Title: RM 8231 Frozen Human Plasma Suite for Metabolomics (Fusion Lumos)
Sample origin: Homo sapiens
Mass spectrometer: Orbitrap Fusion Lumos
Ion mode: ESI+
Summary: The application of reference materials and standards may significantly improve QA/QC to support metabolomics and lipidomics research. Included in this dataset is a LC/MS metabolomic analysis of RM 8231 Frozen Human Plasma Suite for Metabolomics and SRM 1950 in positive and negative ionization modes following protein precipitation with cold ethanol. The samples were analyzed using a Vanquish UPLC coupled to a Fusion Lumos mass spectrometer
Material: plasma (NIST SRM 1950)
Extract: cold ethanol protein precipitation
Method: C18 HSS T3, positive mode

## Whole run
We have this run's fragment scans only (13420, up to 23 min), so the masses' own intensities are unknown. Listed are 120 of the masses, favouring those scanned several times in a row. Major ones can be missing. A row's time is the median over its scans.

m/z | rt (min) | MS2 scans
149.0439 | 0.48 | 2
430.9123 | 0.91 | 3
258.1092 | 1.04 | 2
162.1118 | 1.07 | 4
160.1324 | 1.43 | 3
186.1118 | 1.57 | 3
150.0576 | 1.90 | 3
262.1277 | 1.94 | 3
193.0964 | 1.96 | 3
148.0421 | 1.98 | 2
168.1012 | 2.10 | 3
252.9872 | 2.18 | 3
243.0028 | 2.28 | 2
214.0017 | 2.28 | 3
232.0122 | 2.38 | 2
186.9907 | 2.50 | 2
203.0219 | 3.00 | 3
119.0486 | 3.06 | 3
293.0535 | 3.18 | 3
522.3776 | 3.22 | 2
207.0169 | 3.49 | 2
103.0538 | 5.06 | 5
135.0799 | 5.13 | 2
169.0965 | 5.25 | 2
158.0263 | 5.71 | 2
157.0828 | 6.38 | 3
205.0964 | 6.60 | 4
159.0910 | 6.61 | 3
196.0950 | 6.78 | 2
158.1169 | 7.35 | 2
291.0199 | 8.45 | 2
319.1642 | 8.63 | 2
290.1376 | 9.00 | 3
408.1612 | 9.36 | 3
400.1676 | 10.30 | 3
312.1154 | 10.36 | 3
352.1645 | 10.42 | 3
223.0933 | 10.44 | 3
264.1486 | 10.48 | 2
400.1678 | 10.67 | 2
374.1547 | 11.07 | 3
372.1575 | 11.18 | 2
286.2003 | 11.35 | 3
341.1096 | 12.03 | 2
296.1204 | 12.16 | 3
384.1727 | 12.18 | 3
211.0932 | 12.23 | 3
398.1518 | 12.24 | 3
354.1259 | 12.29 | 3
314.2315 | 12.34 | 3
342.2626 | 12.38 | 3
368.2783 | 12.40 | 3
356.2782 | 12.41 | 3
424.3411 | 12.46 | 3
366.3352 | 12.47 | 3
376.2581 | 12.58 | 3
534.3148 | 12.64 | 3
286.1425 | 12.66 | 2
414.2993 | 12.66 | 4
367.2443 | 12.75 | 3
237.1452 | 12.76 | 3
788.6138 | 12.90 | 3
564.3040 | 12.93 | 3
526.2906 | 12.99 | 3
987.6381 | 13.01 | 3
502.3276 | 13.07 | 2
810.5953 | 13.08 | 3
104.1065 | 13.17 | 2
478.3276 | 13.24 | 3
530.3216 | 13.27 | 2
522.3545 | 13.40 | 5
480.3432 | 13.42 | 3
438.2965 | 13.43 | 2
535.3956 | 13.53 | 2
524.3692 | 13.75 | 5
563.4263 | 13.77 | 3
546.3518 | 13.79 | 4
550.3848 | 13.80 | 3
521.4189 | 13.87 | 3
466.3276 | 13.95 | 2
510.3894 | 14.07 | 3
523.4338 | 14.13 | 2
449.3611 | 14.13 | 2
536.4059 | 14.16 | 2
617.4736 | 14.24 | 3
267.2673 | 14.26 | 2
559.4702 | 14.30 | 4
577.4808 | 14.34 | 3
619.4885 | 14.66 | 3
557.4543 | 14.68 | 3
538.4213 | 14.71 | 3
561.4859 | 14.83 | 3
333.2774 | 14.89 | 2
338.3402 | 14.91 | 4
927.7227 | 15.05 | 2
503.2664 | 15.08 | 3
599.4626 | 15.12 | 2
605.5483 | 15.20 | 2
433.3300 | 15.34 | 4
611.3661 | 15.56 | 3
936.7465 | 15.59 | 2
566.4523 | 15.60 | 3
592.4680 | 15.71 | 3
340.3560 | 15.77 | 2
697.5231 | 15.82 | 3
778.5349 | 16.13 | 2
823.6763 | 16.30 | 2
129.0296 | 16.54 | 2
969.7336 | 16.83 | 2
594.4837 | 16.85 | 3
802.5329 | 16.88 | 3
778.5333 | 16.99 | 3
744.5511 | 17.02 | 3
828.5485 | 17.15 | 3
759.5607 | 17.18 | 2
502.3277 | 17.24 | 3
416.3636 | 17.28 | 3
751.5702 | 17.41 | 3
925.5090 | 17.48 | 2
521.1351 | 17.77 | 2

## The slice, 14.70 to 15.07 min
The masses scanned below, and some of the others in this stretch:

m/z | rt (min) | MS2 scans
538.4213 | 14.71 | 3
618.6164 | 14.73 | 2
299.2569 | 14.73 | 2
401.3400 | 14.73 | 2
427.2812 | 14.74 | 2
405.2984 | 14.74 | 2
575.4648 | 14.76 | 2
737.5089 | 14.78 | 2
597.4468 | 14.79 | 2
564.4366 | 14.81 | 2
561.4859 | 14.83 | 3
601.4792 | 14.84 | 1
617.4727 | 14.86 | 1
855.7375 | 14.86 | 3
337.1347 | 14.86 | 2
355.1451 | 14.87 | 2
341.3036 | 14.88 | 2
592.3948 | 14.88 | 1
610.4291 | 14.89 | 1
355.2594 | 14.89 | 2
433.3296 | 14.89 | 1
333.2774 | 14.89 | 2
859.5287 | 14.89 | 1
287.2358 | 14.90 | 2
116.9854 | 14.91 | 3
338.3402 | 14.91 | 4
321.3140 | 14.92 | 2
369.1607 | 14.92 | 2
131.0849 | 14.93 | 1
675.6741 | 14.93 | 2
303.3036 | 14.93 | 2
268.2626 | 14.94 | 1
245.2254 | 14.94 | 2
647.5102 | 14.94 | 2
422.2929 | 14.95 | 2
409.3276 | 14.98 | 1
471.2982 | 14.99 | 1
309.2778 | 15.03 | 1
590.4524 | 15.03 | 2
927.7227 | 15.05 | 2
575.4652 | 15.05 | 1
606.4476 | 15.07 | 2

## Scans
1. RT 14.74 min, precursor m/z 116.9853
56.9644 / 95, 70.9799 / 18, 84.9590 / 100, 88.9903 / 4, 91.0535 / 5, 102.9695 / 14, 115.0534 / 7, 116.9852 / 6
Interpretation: Likely inorganic or metal-containing ion. (p = 0.80)

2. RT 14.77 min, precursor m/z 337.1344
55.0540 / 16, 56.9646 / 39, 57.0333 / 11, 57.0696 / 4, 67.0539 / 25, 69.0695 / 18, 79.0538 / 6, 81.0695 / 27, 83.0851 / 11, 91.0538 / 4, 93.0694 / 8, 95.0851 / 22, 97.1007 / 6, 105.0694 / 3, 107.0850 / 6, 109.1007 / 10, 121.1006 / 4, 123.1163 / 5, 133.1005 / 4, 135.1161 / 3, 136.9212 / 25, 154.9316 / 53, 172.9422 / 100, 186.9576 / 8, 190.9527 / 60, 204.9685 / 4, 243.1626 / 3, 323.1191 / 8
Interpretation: Small ions: 95.0851 C7H11+, 81.0695 C6H9+, 69.0695 C5H9+, 67.0539 C5H7+, 55.0540 C4H7+.

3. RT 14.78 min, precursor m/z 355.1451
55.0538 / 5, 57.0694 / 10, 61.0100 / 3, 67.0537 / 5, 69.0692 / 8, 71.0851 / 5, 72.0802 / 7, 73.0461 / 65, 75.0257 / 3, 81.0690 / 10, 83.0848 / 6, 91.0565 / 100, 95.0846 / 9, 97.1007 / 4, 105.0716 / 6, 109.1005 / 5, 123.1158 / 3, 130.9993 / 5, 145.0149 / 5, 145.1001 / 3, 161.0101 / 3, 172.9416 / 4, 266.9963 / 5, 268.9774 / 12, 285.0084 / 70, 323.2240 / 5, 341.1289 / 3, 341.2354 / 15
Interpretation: Likely siloxane background ion. (p = 0.95)

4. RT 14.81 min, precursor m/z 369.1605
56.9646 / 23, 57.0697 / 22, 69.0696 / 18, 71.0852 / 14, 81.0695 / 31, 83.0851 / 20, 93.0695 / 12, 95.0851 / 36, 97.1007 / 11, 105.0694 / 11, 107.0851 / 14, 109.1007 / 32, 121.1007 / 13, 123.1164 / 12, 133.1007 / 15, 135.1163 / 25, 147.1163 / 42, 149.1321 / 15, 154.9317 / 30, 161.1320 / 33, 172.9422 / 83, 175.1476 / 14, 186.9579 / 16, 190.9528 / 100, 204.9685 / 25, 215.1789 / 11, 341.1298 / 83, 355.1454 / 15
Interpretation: Small ions: 147.1163 C11H15+, 135.1163 C10H15+, 109.1007 C8H13+, 95.0851 C7H11+, 81.0695 C6H9+.

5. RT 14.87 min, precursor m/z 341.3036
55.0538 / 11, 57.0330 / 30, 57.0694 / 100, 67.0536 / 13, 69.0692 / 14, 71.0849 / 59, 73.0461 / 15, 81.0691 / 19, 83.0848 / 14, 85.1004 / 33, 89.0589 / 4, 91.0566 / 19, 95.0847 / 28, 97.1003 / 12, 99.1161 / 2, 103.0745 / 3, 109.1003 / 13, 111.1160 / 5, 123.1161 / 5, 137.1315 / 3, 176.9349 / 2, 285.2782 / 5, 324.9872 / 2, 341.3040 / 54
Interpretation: Probably MG 18:0, C21H42O4, as [M+H-H2O]+. (p = 0.81)

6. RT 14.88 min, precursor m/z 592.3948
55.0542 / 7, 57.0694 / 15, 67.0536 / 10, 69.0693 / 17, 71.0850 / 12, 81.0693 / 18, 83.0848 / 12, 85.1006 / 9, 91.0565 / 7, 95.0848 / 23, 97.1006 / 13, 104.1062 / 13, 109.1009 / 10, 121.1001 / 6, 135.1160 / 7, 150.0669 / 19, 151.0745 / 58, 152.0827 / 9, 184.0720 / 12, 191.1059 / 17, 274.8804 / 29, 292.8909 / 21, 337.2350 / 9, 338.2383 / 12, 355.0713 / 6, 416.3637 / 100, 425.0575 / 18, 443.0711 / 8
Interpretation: Peaks explained: 151.0745 C9H11O2+, 95.0848 C7H11+, 81.0693 C6H9+, 69.0693 C5H9+. Ion formula probably C30H59NO8P+. (p = 0.56)

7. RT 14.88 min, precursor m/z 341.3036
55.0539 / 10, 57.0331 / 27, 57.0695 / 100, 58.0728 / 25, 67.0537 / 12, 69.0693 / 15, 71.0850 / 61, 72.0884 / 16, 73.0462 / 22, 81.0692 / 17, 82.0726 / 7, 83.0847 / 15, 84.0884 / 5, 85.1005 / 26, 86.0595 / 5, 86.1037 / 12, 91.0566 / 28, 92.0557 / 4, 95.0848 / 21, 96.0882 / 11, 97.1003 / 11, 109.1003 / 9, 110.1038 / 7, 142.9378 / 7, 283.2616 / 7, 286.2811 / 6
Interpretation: Assigned ions: 95.0848 C7H11+, 85.1005 C6H13+, 81.0692 C6H9+, 71.0850 C5H11+, 57.0695 C4H9+, 57.0331 C3H5O+. Probably MG 18:0, C21H42O4, as [M+H-H2O]+. (p = 0.81)

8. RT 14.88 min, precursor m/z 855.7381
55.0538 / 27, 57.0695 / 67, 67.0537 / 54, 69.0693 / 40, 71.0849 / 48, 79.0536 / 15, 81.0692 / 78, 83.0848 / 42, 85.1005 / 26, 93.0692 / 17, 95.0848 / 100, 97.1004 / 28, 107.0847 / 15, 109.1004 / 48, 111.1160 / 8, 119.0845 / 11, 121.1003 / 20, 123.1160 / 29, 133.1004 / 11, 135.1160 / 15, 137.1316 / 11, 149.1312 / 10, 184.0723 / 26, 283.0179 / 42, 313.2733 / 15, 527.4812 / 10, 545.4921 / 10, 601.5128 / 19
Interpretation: Small ions: 109.1004 C8H13+, 95.0848 C7H11+, 81.0692 C6H9+, 67.0537 C5H7+, 57.0695 C4H9+.

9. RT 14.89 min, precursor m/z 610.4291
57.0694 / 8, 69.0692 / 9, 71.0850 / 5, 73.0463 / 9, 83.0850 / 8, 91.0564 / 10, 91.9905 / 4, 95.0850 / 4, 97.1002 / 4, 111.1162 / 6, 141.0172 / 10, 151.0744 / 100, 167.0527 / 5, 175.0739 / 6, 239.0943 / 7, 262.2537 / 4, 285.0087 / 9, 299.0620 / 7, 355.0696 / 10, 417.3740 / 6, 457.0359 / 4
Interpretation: Assigned product ions: 151.0744 C9H11O2+, 141.0172 C6H5O4+, 69.0692 C5H9+. C34H60NO8+; most likely C34H56O8 as [M+NH4]+. No structure assigned. (p = 0.95). Likely class: Prenol lipids.
Chance of each structure for C34H56O8 [M+NH4]+: Cc1c(OC2OC(C(=O)O)C(O)C(O)C2O)cc2c(c1C)OC(C)(CCCC(C)CCCC(C)CCCC(C)C)CC2 (in silico): 0.11; not listed: 0.89

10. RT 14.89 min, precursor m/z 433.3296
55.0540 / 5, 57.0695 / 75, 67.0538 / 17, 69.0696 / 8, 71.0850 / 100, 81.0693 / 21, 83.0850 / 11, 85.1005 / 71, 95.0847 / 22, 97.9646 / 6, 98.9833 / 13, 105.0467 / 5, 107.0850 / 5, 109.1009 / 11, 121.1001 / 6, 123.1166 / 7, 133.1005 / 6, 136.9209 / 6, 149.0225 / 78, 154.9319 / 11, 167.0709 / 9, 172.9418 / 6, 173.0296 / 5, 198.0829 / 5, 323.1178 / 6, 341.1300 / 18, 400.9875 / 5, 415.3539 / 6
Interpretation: Fragments: 149.0225 C8H5O3+, 71.0850 C5H11+, 57.0695 C4H9+. Tentatively CCCCCCCCCCOC(=O)c1ccccc1C(=O)OCCC(C)CC(C)(C)C or a related isomer (C27H44O4, [M+H]+). (p = 0.52) Likely class: Benzene and substituted derivatives.

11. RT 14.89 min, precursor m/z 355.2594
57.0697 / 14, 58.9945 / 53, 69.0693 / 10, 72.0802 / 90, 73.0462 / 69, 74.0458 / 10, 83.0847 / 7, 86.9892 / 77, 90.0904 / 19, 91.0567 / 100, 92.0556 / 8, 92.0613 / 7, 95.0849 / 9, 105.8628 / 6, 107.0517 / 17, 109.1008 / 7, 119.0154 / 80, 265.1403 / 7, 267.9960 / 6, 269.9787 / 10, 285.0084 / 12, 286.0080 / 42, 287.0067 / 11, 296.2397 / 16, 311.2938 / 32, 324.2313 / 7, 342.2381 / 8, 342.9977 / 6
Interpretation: The ion is C22H36NaO2+. Another ion of the same compound would help confirm this. Much of the strong signal is not assigned to this ion.

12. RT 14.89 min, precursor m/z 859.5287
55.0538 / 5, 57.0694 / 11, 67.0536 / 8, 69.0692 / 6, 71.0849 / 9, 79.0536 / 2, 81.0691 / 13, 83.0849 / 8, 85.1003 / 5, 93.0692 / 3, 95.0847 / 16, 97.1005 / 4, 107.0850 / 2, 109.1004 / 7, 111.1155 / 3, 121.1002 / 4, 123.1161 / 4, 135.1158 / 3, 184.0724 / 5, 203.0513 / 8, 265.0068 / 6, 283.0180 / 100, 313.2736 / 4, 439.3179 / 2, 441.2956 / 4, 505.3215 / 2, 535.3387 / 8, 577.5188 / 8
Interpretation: C43H81NaO13P+; most likely C43H81O13P as [M+Na]+. No structure assigned. (p = 0.91) Likely class: Glycerophospholipids.

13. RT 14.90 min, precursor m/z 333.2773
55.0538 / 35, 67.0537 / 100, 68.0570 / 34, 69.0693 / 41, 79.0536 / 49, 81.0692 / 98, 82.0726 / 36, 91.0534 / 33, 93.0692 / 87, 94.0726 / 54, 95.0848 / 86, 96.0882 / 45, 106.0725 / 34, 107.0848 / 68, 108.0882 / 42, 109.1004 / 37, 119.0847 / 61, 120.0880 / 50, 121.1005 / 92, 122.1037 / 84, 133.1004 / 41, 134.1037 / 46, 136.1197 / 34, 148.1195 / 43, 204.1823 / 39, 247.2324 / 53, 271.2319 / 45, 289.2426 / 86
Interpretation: Assigned product ions: 81.0692 C6H9+, 67.0537 C5H7+. The ion is C22H37O2+. (p = 0.99)

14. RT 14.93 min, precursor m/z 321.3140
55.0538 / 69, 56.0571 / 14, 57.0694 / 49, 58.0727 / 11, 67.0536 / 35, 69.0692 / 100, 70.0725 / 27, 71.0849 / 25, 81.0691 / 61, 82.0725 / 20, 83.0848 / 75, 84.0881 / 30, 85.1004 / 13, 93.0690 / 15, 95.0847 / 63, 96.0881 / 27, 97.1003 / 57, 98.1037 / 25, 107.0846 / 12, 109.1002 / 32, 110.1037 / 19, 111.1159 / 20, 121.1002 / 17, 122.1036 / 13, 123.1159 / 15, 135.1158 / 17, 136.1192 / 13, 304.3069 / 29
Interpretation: Assigned ions: 83.0848 C6H11+, 69.0692 C5H9+. The ion is C22H41O+. (p = 1.00) Likely class: Fatty Acyls. May be an in-source fragment.

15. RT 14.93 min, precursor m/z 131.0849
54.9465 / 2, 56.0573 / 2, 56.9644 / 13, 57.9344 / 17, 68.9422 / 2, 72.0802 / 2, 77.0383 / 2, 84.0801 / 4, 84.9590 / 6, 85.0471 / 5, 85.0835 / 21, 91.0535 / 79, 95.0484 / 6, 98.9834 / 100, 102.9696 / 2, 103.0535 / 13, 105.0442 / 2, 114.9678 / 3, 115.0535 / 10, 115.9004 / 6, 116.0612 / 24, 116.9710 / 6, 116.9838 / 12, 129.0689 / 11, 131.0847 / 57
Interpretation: Losses from the precursor: C2H4 to 103.0535. Assigned product ions: 115.0535 C9H7+, 103.0535 C8H7+, 91.0535 C7H7+. The ion is C10H11+.

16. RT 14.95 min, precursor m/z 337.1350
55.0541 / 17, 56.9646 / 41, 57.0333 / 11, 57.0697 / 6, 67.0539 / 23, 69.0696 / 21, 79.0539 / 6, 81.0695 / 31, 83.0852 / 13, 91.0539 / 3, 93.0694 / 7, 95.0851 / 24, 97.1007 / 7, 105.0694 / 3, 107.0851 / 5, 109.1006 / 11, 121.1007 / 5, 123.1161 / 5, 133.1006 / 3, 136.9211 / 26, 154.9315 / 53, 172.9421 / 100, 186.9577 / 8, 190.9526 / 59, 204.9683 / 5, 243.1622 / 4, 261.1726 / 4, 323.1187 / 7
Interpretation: Small ions: 95.0851 C7H11+, 81.0695 C6H9+, 69.0696 C5H9+, 67.0539 C5H7+, 55.0541 C4H7+.

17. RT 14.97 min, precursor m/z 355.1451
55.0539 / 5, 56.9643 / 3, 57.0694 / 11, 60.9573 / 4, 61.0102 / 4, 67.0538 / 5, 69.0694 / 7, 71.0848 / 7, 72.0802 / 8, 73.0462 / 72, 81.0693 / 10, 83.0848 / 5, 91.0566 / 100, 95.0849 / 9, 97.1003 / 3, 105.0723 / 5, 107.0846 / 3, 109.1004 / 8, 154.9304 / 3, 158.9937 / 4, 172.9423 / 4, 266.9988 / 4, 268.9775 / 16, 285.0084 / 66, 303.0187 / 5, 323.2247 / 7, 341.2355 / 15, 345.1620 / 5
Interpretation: Likely siloxane background ion. (p = 0.95)

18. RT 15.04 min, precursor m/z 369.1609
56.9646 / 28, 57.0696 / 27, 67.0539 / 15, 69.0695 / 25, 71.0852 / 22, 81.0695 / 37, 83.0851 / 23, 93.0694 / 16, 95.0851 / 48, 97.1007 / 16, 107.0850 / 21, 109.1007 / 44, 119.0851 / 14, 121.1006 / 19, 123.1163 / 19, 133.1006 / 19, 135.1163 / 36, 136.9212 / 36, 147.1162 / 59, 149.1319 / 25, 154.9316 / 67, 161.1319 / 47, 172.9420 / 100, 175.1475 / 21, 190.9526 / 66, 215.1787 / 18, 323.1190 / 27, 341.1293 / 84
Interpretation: Losses from the precursor: C2H4 to 341.1293, C2H6O to 323.1190. Small ions: 161.1319 C12H17+, 147.1162 C11H15+, 109.1007 C8H13+, 95.0851 C7H11+, 81.0695 C6H9+.

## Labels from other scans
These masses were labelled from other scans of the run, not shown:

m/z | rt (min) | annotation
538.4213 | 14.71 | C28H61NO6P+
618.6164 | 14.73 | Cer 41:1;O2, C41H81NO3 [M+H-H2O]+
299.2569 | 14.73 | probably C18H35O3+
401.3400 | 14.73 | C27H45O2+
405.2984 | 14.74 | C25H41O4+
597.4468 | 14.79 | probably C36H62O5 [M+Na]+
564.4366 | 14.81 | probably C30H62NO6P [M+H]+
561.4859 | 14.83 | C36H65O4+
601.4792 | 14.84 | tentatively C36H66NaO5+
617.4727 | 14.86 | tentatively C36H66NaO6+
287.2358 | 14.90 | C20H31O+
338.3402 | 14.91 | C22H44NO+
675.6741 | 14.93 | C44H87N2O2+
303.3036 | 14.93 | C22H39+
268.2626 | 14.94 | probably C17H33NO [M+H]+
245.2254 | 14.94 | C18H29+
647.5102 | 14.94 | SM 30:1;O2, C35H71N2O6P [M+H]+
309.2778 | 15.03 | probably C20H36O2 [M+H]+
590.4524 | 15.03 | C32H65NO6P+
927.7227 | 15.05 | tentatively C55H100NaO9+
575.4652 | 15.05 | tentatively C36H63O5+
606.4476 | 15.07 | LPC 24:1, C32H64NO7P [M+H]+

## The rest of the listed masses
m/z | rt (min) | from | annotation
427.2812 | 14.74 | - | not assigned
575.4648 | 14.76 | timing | probably [M+H]+ of the molecule that gives 597.4468 (C36H62O5)
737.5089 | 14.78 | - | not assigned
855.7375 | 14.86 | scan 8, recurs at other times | not assigned (perhaps background, or a peak's tail)
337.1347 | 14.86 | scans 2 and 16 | not assigned
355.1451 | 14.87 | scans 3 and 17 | probably a siloxane background ion
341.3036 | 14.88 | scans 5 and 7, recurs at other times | likely MG 18:0, C21H42O4 [M+H-H2O]+ (perhaps background, or a peak's tail)
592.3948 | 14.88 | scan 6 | tentatively C30H59NO8P+
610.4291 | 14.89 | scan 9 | probably C34H56O8 [M+NH4]+
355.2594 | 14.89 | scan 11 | probably C22H36NaO2+ (the spectrum may be mixed)
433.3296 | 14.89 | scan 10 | tentatively CCCCCCCCCCOC(=O)c1ccccc1C(=O)OCCC(C)CC(C)(C)C or an isomer, C27H44O4 [M+H]+, usually a lab contaminant
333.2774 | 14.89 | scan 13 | C22H37O2+
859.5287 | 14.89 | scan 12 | probably C43H81O13P [M+Na]+
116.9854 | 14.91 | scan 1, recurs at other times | probably an inorganic or metal-containing ion (perhaps background, or a peak's tail)
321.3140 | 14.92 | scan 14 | C22H41O+
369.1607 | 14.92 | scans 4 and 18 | not assigned
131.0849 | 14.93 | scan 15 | probably C10H11+
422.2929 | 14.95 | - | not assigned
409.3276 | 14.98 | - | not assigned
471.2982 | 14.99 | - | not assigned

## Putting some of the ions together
- At 14.79 min, 2 masses probably come from one molecule, C36H62O5: 597.4468 [M+Na]+ and 575.4648 [M+H]+.